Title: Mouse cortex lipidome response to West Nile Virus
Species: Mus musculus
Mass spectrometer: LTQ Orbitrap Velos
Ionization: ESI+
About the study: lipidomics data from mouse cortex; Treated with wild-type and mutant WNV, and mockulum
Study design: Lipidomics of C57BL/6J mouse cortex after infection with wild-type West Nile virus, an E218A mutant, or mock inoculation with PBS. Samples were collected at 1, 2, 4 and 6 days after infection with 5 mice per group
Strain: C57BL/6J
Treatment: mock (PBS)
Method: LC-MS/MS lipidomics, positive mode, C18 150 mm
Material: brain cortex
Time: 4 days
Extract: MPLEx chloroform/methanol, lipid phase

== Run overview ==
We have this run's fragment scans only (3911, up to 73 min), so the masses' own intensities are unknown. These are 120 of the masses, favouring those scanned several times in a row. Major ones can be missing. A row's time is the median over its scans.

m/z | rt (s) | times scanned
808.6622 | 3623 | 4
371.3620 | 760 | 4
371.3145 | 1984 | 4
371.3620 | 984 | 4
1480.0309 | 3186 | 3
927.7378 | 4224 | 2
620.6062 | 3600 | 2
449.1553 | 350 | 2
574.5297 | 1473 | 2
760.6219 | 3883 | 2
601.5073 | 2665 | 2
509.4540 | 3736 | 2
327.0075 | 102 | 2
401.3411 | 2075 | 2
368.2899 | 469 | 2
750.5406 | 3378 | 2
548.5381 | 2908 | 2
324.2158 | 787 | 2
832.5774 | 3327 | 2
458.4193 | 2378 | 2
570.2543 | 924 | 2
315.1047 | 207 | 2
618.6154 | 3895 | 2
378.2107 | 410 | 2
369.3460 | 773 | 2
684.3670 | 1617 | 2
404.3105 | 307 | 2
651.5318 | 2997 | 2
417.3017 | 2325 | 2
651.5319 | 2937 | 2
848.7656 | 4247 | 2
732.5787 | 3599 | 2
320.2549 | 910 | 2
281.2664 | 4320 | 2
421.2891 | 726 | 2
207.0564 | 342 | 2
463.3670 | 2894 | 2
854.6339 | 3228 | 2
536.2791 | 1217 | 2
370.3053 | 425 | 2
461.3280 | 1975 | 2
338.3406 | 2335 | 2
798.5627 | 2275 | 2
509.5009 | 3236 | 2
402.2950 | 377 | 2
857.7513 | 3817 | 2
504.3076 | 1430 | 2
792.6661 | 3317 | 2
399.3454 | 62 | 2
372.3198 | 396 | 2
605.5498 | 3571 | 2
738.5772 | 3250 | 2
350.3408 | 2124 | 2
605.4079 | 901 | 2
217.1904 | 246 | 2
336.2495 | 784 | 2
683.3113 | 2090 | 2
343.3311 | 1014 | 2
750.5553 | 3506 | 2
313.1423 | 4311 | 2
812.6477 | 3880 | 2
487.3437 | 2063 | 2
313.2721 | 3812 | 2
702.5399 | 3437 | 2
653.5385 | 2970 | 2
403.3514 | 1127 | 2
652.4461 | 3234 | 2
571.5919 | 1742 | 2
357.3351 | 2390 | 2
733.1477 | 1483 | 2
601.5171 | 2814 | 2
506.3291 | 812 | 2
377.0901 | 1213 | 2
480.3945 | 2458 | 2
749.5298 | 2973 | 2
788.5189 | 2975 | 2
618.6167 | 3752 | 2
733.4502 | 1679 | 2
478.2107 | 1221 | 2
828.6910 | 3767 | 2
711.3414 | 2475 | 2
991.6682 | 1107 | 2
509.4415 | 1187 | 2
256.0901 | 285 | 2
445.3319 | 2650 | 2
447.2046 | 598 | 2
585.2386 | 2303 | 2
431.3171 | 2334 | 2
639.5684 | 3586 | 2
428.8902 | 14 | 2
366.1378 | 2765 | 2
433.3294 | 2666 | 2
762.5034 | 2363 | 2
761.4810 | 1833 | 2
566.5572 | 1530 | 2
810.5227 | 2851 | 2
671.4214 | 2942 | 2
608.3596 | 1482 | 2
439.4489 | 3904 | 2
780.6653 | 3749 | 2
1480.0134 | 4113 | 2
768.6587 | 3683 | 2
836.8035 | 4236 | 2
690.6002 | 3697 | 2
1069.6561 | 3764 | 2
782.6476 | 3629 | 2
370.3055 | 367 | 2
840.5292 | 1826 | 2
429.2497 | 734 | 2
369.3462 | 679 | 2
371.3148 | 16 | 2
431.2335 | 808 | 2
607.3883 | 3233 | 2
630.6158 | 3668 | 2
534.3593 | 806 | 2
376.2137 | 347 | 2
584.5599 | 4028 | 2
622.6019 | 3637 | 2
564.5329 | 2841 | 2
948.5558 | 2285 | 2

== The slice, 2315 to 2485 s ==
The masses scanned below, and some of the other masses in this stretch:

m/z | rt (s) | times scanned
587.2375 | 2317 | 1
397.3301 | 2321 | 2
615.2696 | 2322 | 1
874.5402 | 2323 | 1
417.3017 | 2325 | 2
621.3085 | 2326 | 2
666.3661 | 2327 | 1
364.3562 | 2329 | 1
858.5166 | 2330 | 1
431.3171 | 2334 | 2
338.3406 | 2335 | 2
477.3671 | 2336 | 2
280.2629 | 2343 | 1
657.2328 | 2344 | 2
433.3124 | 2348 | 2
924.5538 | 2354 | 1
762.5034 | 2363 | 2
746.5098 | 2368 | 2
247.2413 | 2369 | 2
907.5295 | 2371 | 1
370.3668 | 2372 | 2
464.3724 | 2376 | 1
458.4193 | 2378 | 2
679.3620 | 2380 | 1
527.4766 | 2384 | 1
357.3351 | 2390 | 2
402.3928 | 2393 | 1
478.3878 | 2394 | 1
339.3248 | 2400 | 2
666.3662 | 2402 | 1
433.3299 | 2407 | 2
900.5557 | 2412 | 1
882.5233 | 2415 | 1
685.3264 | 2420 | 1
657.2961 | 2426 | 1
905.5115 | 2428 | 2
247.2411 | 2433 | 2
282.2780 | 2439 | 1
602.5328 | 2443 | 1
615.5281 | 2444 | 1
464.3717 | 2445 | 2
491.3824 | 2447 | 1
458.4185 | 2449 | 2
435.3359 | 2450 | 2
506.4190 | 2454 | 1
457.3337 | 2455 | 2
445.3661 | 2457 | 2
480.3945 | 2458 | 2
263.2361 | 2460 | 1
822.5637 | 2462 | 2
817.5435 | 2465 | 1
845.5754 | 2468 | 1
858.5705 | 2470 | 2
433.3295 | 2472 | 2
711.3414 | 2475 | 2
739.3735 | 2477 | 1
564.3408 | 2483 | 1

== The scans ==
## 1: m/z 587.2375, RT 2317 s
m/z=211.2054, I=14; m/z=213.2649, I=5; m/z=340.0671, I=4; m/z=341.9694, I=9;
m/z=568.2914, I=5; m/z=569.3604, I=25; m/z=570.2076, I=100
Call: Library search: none. Formula: undetermined.

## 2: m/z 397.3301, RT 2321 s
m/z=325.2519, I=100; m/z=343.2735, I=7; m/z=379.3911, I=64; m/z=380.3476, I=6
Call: Ion formula C24H45O4+; adduct and structure open. A better scan would help confirm this. Much of the strong signal is not assigned to this ion.

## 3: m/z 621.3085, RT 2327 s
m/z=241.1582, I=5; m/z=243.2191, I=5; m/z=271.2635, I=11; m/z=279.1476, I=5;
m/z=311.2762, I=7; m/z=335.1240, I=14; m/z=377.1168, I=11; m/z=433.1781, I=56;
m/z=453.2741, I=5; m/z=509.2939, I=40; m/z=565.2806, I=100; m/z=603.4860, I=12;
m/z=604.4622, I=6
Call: Likely formula C33H50O7P2 ([M+H]+, ion C33H51O7P2+). (p = 0.89). Likely class: Benzene and substituted derivatives. A better scan would help confirm this.
Annotated peaks:
  241.1582 = C17H21O+
  271.2635 = C17H35O2+
  509.2939 = C28H47O4P2+
  565.2806 = C30H47O6P2+ (loss of C3H4O)
Structure candidates for C33H50O7P2 [M+H]+, most likely first:
  CC(C)(C)c1ccc(OP2OCC3(CO2)COP(=O)(Oc2ccc(C(C)(C)C)cc2C(C)(C)C)OC3)c(C(C)(C)C)c1: 29%
  CC(C)(C)c1ccc(OP2(=O)OCC3(CO2)COP(=O)(c2ccc(C(C)(C)C)cc2C(C)(C)C)OC3)c(C(C)(C)C)c1 (in silico): 3%
  other: 68%

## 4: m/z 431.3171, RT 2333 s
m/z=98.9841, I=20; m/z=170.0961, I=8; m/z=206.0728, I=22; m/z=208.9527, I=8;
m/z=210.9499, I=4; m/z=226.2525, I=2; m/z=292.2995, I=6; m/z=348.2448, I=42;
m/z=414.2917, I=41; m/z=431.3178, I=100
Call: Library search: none. Formula candidates: C27H44ClN2+, score 0.28. Precursor loses NH3 to 414.2917. Fragments with one fitting formula: 170.0961 C12H12N+.

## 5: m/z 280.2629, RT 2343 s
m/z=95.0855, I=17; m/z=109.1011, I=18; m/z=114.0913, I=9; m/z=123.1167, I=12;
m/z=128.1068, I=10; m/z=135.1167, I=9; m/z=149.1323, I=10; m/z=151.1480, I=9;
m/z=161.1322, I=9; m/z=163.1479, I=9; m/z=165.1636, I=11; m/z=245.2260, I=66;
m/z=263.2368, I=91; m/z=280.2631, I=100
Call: Probably FA 18:2 amide, C18H33NO, as [M+H]+. (p = 0.73).
Annotated peaks:
  95.0855 = C7H11+
  109.1011 = C8H13+
  114.0913 = C6H12NO+
  123.1167 = C9H15+
  128.1068 = C7H14NO+
  135.1167 = C10H15+
  149.1323 = C11H17+
  151.1480 = C11H19+
  163.1479 = C12H19+
  165.1636 = C12H21+
  245.2260 = C18H29+ (loss of H2O + NH3)
  263.2368 = C18H31O+ (loss of NH3)
  280.2631 = precursor

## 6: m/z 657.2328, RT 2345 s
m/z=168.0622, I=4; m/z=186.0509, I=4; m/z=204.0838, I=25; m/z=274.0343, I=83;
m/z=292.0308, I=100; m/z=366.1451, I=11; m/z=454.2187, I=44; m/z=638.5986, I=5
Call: Best ion formula, uncertain: C25H41N2O18+. (p = 0.58).
Annotated peaks:
  274.0343 = C13H8NO6+
  366.1451 = C22H22O5+•
  454.2187 = C23H34O9+•

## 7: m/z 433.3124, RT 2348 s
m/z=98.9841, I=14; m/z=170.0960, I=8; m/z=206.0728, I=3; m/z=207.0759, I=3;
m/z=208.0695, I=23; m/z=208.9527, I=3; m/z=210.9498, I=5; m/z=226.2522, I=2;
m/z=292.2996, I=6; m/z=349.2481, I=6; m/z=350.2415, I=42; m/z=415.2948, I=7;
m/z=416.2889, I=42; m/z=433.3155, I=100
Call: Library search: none. Formula candidates: C22H42N4NaO3+, score 0.24. Fragments with one fitting formula: 170.0960 C12H12N+.

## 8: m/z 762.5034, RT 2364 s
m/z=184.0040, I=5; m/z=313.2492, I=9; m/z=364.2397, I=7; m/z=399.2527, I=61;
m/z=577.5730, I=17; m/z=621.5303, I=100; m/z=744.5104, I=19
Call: Ion formula C43H73NO8P+; adduct and structure open. A better scan would help confirm this.

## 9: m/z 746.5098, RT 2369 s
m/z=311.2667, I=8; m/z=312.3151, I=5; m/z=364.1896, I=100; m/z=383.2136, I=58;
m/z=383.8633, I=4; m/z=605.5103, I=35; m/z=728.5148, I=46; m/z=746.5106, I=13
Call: A weak lead: PE 38:6, C43H74NO8P, [M+H-H2O]+. (p = 0.56)

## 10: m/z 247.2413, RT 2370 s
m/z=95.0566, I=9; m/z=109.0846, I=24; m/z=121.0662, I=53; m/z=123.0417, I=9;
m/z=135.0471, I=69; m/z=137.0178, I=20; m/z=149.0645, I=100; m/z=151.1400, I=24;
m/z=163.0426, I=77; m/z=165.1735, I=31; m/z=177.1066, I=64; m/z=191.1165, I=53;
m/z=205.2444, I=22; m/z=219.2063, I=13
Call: Ion formula C18H31+; adduct and structure open. A better scan would help confirm this. Much of the strong signal is not assigned to this ion.

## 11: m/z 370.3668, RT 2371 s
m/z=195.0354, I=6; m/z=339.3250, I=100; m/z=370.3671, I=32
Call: Best ion formula, uncertain: C23H48NO2+. (p = 0.79).
Annotated peaks:
  339.3250 = C22H43O2+ (loss of CH5N)
  370.3671 = precursor

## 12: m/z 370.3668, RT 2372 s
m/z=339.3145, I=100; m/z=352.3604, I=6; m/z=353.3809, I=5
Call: Best ion formula, uncertain: C23H48NO2+.

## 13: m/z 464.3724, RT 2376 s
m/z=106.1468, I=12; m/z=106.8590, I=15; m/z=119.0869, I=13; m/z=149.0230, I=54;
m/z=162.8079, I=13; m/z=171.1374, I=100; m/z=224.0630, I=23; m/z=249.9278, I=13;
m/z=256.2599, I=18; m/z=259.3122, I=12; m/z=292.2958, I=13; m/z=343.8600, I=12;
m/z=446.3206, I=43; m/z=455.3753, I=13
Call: Ion formula C28H50NO4+; adduct and structure open.

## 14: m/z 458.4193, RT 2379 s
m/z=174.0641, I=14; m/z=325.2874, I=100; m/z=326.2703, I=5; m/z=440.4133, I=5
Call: Ion formula C27H56NO4+; adduct and structure open. A better scan would help confirm this. Much of the strong signal is not assigned to this ion.

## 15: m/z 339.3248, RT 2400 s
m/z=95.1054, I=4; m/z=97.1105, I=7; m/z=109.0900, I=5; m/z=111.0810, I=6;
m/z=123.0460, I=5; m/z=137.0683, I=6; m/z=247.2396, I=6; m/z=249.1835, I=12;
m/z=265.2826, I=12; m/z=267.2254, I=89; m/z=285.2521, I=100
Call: Best ion formula, uncertain: C22H43O2+. Much of the strong signal is not assigned to this ion.

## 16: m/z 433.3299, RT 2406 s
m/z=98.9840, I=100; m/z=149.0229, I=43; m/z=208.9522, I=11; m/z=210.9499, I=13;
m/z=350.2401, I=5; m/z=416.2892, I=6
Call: Best ion formula, uncertain: C27H45O4+. Much of the strong signal is not assigned to this ion.

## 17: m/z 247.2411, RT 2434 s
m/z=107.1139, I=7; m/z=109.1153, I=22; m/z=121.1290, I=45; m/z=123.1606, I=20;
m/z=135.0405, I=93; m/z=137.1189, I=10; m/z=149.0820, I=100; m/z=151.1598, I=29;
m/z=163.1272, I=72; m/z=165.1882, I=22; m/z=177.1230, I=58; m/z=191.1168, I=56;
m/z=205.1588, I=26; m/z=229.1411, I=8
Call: Ion formula C18H31+; adduct and structure open. A better scan would help confirm this. Much of the strong signal is not assigned to this ion.

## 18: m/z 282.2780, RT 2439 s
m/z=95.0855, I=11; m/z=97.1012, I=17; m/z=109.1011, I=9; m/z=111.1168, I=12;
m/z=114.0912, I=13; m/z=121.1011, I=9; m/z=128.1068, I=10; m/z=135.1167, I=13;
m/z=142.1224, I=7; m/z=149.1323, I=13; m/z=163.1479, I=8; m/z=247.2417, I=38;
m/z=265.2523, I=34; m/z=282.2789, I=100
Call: A weak lead: FA 18:1 amide, C18H35NO, [M+H]+. (p = 0.50).
Annotated peaks:
  95.0855 = C7H11+
  97.1012 = C7H13+
  109.1011 = C8H13+
  111.1168 = C8H15+
  114.0912 = C6H12NO+
  121.1011 = C9H13+
  128.1068 = C7H14NO+
  135.1167 = C10H15+
  142.1224 = C8H16NO+
  149.1323 = C11H17+
  247.2417 = C18H31+ (loss of H2O + NH3)
  265.2523 = C18H33O+ (loss of NH3)
  282.2789 = precursor

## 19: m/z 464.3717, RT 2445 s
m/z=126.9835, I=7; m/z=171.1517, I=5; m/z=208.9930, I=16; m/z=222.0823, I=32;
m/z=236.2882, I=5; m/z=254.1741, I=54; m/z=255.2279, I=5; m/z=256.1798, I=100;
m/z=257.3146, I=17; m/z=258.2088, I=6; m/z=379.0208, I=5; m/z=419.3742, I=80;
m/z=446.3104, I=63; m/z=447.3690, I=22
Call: Best ion formula, uncertain: C28H50NO4+. Much of the strong signal is not assigned to this ion.

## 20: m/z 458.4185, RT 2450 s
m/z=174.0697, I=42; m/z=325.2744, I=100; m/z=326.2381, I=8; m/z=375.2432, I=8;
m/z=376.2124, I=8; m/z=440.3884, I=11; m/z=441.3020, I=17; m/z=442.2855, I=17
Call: Ion formula C27H56NO4+; adduct and structure open. A better scan would help confirm this. Much of the strong signal is not assigned to this ion.

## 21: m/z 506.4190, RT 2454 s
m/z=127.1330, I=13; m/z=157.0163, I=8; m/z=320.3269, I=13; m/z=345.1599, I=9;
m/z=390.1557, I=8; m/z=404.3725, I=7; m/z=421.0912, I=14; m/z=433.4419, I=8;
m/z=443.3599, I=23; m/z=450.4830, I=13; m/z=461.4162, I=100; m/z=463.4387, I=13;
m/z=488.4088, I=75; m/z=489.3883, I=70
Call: Best ion formula, uncertain: C31H56NO4+.

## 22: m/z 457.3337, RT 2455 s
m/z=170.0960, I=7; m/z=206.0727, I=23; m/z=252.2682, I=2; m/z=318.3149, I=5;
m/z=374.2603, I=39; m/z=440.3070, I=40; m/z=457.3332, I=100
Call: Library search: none. Formula: undetermined. Precursor loses NH3 to 440.3070. Fragments with one fitting formula: 170.0960 C12H12N+.

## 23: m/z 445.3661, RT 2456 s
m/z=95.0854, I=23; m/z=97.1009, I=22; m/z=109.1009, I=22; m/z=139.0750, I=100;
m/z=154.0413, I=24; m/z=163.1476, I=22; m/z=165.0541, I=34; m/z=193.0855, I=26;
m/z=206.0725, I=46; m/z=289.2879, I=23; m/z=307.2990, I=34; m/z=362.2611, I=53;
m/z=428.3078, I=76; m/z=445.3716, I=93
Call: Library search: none. Formula: undetermined. Fragments with one fitting formula: 163.1476 C12H19+, 109.1009 C8H13+, 97.1009 C7H13+, 95.0854 C7H11+.

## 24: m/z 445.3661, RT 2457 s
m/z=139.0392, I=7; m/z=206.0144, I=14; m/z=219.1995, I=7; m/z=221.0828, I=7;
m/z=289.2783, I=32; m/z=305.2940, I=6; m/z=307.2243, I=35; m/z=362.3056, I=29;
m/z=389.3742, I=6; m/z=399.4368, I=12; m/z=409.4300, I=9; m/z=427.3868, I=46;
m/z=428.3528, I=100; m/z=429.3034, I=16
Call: Best ion formula, uncertain: C29H49O3+. A better scan would help confirm this. Much of the strong signal is not assigned to this ion.

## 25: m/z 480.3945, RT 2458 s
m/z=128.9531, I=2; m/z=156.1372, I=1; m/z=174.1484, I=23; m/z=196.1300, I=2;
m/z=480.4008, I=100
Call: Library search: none. Formula candidates: C29H55NO2P+, score 0.13.

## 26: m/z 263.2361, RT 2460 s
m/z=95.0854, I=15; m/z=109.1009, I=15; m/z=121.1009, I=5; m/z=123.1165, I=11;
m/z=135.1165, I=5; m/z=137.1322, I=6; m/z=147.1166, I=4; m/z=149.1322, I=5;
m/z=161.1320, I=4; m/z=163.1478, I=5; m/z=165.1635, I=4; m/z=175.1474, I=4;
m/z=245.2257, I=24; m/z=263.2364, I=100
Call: Ion formula C18H31O+; adduct and structure open. (p = 1.00).
Annotated peaks:
  95.0854 = C7H11+
  109.1009 = C8H13+
  121.1009 = C9H13+
  123.1165 = C9H15+
  135.1165 = C10H15+
  137.1322 = C10H17+
  147.1166 = C11H15+
  149.1322 = C11H17+
  161.1320 = C12H17+
  163.1478 = C12H19+
  165.1635 = C12H21+ (loss of C6H10O)
  175.1474 = C13H19+ (loss of C5H12O)
  245.2257 = C18H29+ (loss of H2O)
  263.2364 = precursor

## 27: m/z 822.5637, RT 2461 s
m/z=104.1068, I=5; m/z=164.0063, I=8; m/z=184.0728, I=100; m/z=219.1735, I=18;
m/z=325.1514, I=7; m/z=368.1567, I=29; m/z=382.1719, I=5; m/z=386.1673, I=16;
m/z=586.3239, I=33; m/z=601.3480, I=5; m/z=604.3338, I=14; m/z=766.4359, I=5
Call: Best ion formula, uncertain: C46H81NO9P+. (p = 0.62).
Annotated peaks:
  104.1068 = C5H14NO+
  184.0728 = C5H15NO4P+
  219.1735 = C15H23O+
  586.3239 = C30H51O9P+•
  601.3480 = C31H54O9P+

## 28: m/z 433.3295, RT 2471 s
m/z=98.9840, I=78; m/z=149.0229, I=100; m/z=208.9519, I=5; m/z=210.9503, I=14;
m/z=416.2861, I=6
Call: Best ion formula, uncertain: C27H45O4+. (p = 0.58).
Annotated peaks:
  149.0229 = C8H5O3+
Structure candidates for C27H44O4 [M+H]+, most likely first:
  2-O-decyl 1-O-nonyl benzene-1,2-dicarboxylate, CCCCCCCCCCOC(=O)c1ccccc1C(=O)OCCCCCCCCC: 16%
  other: 84%

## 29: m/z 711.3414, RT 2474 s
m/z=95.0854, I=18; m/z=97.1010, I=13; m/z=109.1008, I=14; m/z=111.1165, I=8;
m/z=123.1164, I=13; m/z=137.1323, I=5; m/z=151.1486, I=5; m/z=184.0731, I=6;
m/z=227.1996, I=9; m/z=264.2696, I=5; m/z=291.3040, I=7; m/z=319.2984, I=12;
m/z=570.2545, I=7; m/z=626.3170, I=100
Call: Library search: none. Formula: undetermined. Fragments with one fitting formula: 123.1164 C9H15+, 111.1165 C8H15+, 109.1008 C8H13+, 97.1010 C7H13+, 95.0854 C7H11+.

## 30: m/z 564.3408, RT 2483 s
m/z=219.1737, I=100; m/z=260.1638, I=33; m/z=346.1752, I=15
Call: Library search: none. Formula candidates: C33H46N3O5+, score 0.23.

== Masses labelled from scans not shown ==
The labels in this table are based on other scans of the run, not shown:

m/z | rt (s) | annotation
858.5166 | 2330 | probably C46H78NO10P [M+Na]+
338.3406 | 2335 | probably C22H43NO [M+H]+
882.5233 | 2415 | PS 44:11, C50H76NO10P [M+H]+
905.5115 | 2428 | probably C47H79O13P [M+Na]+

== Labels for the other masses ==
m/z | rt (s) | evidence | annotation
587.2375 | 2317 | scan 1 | unknown
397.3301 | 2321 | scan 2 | probably C24H45O4+ (the spectrum may be mixed)
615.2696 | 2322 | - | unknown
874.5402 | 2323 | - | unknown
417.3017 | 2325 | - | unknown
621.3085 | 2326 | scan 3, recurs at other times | probably C33H50O7P2 [M+H]+ (perhaps background, or a peak's tail)
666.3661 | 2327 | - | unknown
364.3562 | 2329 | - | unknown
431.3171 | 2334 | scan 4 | unknown
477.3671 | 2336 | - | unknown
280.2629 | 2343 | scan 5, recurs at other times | likely FA 18:2 amide, C18H33NO [M+H]+ (perhaps background, or a peak's tail)
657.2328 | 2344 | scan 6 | tentatively C25H41N2O18+
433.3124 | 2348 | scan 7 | unknown
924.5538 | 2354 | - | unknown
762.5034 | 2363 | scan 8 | probably C43H73NO8P+
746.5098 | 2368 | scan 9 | tentatively PE 38:6, C43H74NO8P [M+H-H2O]+
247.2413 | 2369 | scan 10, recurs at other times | probably C18H31+ (the spectrum may be mixed) (perhaps background, or a peak's tail)
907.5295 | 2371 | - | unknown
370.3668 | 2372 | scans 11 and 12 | tentatively C23H48NO2+
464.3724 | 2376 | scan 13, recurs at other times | probably C28H50NO4+ (perhaps background, or a peak's tail)
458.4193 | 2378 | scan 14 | probably C27H56NO4+ (the spectrum may be mixed)
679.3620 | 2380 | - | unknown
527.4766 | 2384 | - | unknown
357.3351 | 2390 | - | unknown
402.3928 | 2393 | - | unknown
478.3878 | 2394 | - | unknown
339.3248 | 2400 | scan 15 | tentatively C22H43O2+ (the spectrum may be mixed)
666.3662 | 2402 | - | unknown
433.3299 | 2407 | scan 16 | tentatively C27H45O4+ (the spectrum may be mixed)
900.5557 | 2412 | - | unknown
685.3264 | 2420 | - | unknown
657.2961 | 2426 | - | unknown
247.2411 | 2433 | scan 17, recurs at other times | probably C18H31+ (the spectrum may be mixed) (perhaps background, or a peak's tail)
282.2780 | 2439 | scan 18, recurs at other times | tentatively FA 18:1 amide, C18H35NO [M+H]+, usually a lab contaminant (perhaps background, or a peak's tail)
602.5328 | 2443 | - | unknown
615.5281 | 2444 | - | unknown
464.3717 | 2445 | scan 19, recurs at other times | tentatively C28H50NO4+ (the spectrum may be mixed) (perhaps background, or a peak's tail)
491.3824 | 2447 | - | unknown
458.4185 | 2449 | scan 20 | probably C27H56NO4+ (the spectrum may be mixed)
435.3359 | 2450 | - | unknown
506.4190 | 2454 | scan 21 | tentatively C31H56NO4+
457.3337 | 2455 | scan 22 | unknown
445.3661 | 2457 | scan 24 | tentatively C29H49O3+ (the spectrum may be mixed)
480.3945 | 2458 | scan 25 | unknown
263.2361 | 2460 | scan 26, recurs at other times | C18H31O+ (perhaps background, or a peak's tail)
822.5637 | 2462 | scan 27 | tentatively C46H81NO9P+
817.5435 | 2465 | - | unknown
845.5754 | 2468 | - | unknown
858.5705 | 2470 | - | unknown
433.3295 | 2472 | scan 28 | tentatively C27H45O4+
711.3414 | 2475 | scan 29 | unknown
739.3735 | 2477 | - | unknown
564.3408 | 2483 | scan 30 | unknown